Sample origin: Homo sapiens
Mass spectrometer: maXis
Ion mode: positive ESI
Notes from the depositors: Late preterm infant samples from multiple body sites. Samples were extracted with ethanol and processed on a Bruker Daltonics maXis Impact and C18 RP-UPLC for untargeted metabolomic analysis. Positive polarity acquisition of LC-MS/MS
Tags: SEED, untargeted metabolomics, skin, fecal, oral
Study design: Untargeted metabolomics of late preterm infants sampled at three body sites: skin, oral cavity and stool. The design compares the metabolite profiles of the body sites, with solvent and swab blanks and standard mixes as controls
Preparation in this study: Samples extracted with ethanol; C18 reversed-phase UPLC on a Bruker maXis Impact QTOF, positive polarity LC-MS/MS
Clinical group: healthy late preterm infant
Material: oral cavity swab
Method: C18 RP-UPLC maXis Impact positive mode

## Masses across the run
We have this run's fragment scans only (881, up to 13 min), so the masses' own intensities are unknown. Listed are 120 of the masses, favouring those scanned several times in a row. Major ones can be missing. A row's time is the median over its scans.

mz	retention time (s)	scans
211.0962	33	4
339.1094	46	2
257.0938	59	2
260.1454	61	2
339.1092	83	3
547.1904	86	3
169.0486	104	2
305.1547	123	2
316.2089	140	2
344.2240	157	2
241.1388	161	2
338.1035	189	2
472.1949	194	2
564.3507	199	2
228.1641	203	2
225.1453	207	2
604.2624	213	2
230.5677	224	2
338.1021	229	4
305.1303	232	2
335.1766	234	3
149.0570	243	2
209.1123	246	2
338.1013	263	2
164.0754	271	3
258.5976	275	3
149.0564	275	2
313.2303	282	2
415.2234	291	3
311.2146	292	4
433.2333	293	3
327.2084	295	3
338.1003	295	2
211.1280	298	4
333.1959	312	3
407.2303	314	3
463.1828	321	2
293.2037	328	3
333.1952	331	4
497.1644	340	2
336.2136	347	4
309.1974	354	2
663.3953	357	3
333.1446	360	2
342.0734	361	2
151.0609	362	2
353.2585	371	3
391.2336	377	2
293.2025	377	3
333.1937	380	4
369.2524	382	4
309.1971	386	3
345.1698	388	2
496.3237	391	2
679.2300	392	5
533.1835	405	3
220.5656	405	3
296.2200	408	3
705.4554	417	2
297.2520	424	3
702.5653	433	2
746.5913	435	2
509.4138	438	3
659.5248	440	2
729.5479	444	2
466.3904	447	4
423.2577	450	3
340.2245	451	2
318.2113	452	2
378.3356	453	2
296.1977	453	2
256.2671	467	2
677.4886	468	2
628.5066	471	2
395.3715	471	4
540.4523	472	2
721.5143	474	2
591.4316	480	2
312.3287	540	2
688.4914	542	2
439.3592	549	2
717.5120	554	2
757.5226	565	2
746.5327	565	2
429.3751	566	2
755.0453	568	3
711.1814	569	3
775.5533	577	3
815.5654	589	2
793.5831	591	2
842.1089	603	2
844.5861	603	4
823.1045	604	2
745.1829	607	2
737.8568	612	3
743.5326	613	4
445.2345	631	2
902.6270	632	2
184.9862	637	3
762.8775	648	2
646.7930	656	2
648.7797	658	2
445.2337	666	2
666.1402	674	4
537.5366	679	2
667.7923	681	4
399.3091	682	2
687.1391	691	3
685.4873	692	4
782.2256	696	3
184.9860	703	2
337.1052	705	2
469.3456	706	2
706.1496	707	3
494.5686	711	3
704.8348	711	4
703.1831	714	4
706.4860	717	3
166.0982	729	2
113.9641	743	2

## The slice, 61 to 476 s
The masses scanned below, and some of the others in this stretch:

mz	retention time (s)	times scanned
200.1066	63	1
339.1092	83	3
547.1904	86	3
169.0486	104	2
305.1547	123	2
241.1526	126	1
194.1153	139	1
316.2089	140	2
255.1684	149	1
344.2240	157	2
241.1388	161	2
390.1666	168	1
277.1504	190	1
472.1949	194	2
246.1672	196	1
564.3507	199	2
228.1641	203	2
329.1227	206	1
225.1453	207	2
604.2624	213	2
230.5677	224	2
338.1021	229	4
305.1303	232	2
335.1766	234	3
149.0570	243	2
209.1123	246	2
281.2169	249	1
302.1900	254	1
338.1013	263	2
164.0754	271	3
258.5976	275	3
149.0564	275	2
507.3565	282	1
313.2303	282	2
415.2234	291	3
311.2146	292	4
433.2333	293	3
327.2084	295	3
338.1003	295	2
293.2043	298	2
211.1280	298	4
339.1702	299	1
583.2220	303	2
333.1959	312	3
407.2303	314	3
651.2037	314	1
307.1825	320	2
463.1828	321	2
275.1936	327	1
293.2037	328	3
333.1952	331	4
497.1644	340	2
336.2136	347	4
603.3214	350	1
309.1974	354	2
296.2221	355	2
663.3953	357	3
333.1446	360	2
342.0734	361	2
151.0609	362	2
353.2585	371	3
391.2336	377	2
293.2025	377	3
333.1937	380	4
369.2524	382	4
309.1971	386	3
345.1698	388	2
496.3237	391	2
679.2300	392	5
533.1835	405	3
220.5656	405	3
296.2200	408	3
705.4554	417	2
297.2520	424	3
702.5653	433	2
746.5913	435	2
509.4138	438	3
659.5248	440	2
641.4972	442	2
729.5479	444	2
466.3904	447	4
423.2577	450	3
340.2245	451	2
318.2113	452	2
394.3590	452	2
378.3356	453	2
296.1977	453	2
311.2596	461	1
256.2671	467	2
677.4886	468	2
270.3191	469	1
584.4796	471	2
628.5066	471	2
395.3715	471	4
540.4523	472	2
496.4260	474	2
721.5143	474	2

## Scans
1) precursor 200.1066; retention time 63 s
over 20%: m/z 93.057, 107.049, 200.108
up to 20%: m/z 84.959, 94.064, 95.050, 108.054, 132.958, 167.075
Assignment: Assigned product ions: 107.049 C7H7O+, 95.050 C6H7O+, 94.064 C6H8N+. C13H14NO+; most likely C13H13NO as [M+H]+. No structure assigned. Confidence 0.98.

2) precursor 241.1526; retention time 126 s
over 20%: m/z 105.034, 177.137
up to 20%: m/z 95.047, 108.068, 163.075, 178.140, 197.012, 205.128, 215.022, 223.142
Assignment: Ranked ion formulas (unconfirmed): C12H21N2O3+, score 0.64. The first would be C12H20N2O3 as [M+H]+. Under C12H21N2O3+: assigned product ions: 223.142 C12H19N2O2+, 163.075 C10H11O2+, 105.034 C7H5O+, 95.047 C6H7O+. Mass differences fit CH2O2 + H2O to 177.137.

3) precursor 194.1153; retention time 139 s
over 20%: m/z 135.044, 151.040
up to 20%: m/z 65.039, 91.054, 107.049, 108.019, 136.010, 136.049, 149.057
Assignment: Assigned product ions: 135.044 C8H7O2+, 107.049 C7H7O+, 91.054 C7H7+. The ion is C11H16NO2+. Much of the strong signal is not assigned to this ion.

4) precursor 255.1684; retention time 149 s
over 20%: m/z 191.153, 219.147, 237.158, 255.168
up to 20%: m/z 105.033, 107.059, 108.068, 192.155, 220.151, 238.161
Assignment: Assigned product ions: 237.158 C13H21N2O2+, 219.147 C13H19N2O+. C13H23N2O3+; most likely C13H22N2O3 as [M+H]+. No structure assigned. Confidence 0.98. Likely class: Hydroxy acids and derivatives.

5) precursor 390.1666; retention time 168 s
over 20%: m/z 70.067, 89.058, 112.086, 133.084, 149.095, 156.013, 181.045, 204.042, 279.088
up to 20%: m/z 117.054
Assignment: Ranked ion formulas (unconfirmed): C19H24N3O6+, score 0.43. Fragments with one fitting formula: 117.054 C5H9O3+, 89.058 C4H9O2+, 70.067 C4H8N+.

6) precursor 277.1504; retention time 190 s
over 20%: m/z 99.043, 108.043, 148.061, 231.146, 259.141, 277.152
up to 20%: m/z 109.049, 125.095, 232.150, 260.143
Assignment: Ranked ion formulas (unconfirmed): C10H21N4O5+, score 0.88. The first would be C10H20N4O5 as [M+H]+. Under C10H21N4O5+: assigned product ions: 259.141 C10H19N4O4+, 148.061 C5H10NO4+. Mass differences fit H2O to 259.141, CH2O2 to 231.146.

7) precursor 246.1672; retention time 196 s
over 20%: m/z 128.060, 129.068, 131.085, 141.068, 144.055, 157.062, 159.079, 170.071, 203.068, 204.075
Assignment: Best ion formula, uncertain: C12H24NO4+. This scan alone may not settle the call. Much of the strong signal is not assigned to this ion.

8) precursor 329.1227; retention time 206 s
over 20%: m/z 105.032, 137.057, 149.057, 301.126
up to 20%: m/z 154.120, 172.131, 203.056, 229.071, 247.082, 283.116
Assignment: Fragment formulas: 301.126 C14H21O7+, 283.116 C14H19O6+, 247.082 C10H15O7+, 203.056 C8H11O6+. Best ion formula, uncertain: C15H21O8+. Much of the strong signal is not assigned to this ion.

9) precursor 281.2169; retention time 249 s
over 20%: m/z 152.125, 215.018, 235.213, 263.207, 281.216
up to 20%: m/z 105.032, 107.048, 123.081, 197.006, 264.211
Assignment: Mass differences fit H2O to 263.207, CH2O2 to 235.213.

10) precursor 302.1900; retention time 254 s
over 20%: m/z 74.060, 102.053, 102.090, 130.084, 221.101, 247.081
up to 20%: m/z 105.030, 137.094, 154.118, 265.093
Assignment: Fragments with one fitting formula: 74.060 C3H8NO+.

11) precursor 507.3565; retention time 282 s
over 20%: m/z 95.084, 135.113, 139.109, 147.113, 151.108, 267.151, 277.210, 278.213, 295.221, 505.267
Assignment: Unassigned.

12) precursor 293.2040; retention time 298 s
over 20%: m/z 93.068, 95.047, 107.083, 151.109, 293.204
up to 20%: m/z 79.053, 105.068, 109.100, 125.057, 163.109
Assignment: Ranked ion formulas (unconfirmed): C13H29N2O5+, score 0.46.

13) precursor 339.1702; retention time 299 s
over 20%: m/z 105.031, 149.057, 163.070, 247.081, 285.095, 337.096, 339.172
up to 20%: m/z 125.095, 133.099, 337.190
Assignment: Peaks explained: 133.099 C5H13N2O2+, 125.095 C8H13O+, 105.031 C2H5N2O3+. Best ion formula, uncertain: C20H23N2O3+. Much of the strong signal is not assigned to this ion.

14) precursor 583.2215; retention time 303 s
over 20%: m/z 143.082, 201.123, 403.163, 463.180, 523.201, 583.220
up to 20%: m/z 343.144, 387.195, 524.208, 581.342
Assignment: Mass differences fit C2H4O2 to 523.201, C6H12O6 to 403.163.

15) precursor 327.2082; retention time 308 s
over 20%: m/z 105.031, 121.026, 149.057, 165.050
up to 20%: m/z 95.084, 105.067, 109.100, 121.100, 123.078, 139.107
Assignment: Not annotated.

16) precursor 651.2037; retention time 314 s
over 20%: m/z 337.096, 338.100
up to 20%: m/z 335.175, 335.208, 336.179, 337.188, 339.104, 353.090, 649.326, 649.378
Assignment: Ranked ion formulas (unconfirmed): C32H36NaO13+, score 0.08.

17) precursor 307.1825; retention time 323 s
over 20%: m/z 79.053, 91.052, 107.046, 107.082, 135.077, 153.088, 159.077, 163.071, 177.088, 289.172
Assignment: Mass differences fit H2O to 289.172.

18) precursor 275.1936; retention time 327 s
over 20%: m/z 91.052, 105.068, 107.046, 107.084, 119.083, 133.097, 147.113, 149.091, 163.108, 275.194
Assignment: Ranked ion formulas (unconfirmed): C13H27N2O4+, score 0.13.

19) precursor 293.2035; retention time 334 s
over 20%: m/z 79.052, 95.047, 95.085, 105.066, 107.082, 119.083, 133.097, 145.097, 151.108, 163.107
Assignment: Not annotated.

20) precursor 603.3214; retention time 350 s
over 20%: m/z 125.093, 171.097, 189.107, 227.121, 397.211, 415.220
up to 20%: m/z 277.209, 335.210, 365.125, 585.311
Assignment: Fragment formulas: 585.311 C29H39F2N8O3+, 171.097 C10H13F2+. Ion C29H41F2N8O4+; neutral C29H40F2N8O4, RDBE 13; structure open.

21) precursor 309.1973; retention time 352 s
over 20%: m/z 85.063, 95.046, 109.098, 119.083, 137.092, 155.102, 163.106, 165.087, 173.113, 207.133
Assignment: Fragments with one fitting formula: 163.106 C6H15N2O3+.

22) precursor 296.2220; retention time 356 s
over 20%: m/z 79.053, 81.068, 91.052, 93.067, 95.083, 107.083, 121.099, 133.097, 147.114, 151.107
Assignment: The ion is C17H30NO3+. Much of the strong signal is not assigned to this ion.

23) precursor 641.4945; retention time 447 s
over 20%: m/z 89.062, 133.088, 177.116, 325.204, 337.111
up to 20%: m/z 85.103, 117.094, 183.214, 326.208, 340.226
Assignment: Fragments with one fitting formula: 89.062 C4H9O2+, 85.103 C6H13+.

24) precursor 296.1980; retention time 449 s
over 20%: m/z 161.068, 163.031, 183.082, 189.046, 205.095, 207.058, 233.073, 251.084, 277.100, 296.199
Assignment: Unknown.

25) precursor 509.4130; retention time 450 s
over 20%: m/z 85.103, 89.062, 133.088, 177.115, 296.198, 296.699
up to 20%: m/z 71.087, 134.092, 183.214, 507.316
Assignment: Fragments with one fitting formula: 89.062 C4H9O2+, 85.103 C6H13+, 71.087 C5H11+.

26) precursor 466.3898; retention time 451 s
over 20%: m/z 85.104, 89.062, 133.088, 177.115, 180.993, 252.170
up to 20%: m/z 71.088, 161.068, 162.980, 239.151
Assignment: Fragments with one fitting formula: 89.062 C4H9O2+.

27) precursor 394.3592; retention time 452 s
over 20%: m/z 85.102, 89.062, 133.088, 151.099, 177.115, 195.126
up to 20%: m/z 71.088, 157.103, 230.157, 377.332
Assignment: Mass differences fit NH3 to 377.332. Fragments with one fitting formula: 89.062 C4H9O2+, 85.102 C6H13+.

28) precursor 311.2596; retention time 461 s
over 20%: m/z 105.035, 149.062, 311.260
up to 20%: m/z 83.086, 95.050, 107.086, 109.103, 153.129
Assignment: Ranked ion formulas (unconfirmed): C19H35O3+, score 0.82. Under C19H35O3+: fragment formulas: 153.129 C10H17O+, 109.103 C8H13+, 107.086 C8H11+, 105.035 C7H5O+, 83.086 C6H11+.

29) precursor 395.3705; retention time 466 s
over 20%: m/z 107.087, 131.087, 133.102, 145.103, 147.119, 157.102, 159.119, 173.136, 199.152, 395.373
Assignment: Assigned ions: 159.119 C12H15+, 147.119 C11H15+, 145.103 C11H13+, 133.102 C10H13+. C29H47+; most likely C29H50O2 as [M+H-2H2O]+. No structure assigned. Confidence 0.90. Likely class: Steroids and steroid derivatives.

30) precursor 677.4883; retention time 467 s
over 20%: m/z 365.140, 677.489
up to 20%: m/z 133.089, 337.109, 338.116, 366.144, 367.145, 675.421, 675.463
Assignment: Best ion formula, uncertain: C34H70NaO11+. This ion alone may not settle the call.

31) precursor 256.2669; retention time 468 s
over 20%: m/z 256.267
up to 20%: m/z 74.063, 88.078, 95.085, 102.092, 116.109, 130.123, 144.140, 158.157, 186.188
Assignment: Tentatively Palmitamide, CCCCCCCCCCCCCCCC(N)=O or a related isomer (C16H33NO, [M+H]+). This scan alone may not settle the call. Confidence 0.61.
Structure candidates for C16H33NO [M+H]+, most likely first: 0.40 Palmitamide, CCCCCCCCCCCCCCCC(N)=O; 0.04 N-methylpentadecanamide, CCCCCCCCCCCCCCC(=O)NC; 0.56 not listed

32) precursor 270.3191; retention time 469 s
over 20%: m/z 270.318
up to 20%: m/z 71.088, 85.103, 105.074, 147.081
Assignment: The ion is C18H40N+. This scan alone may not settle the call. Confidence 0.92.

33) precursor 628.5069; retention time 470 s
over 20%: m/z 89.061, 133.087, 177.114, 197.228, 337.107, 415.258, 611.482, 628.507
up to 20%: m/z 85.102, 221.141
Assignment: Mass differences fit NH3 to 611.482. Fragments with one fitting formula: 89.061 C4H9O2+, 85.102 C6H13+.

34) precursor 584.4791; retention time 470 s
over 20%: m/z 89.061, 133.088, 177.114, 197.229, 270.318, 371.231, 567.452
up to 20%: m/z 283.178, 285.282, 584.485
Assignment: Best ion formula, uncertain: C30H66NO9+. This scan alone may not settle the call. Confidence 0.80.

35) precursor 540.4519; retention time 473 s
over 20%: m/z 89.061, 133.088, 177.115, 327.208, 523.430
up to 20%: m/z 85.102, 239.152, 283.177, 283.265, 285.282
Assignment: Best ion formula, uncertain: C28H62NO8+. This scan alone may not settle the call. Confidence 0.75.

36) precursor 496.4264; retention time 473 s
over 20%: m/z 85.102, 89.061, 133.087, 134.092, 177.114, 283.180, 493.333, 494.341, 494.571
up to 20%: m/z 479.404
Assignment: Best ion formula, uncertain: C26H58NO7+. This scan alone may not settle the call.

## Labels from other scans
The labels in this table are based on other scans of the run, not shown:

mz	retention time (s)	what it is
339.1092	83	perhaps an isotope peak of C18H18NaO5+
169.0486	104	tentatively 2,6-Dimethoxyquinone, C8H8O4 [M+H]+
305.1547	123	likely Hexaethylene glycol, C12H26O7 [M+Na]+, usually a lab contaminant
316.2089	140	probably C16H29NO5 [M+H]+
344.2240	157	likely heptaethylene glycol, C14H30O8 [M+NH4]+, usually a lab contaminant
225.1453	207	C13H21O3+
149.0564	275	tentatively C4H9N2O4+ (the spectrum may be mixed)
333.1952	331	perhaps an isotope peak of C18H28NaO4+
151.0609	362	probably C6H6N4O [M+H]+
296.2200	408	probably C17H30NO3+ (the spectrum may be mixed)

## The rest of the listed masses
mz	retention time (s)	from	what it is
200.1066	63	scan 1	probably C13H13NO [M+H]+
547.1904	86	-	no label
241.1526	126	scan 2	no label
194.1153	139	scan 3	probably C11H16NO2+ (the spectrum may be mixed)
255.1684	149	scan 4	probably C13H22N2O3 [M+H]+
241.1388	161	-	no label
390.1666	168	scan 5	no label
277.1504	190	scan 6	no label
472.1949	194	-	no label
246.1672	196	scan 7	tentatively C12H24NO4+ (the spectrum may be mixed)
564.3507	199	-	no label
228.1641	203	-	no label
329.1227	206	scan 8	tentatively C15H21O8+ (the spectrum may be mixed)
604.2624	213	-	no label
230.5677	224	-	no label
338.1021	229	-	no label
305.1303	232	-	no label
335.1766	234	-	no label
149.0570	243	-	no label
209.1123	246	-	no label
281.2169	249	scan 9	no label
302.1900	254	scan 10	no label
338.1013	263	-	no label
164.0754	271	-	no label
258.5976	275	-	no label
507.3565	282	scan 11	no label
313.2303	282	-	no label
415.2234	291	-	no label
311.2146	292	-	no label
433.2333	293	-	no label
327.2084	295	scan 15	no label
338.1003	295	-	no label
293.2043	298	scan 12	no label
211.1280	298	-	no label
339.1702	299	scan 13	tentatively C20H23N2O3+ (the spectrum may be mixed)
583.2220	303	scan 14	no label
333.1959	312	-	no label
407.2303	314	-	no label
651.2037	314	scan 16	no label
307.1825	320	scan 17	no label
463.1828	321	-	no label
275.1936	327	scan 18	no label
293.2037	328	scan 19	no label
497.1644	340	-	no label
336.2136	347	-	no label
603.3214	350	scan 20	C29H41F2N8O4+
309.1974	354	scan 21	no label
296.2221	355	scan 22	probably C17H30NO3+ (the spectrum may be mixed)
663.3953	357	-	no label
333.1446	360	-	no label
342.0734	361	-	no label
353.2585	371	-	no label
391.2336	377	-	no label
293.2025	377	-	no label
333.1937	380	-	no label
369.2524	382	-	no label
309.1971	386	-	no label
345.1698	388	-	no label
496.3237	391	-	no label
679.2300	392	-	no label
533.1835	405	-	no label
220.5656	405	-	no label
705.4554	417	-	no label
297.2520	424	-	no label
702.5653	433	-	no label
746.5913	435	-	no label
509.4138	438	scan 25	no label
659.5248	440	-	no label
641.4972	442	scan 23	no label
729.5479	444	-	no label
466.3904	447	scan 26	no label
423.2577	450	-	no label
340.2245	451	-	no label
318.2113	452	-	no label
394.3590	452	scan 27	no label
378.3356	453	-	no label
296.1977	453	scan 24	no label
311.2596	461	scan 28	no label
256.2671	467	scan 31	tentatively Palmitamide or an isomer, C16H33NO [M+H]+, usually a lab contaminant
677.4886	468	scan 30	tentatively C34H70NaO11+
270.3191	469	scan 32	probably C18H40N+
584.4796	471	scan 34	tentatively C30H66NO9+, in a PEG-type series, so probably a contaminant
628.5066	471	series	probably an ethoxylated polymer, in a series 44.026 Da apart in neutral mass
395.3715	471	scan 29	probably C29H50O2 [M+H-2H2O]+
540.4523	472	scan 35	tentatively C28H62NO8+, in a PEG-type series, so probably a contaminant
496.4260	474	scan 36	tentatively C26H58NO7+, in a PEG-type series, so probably a contaminant
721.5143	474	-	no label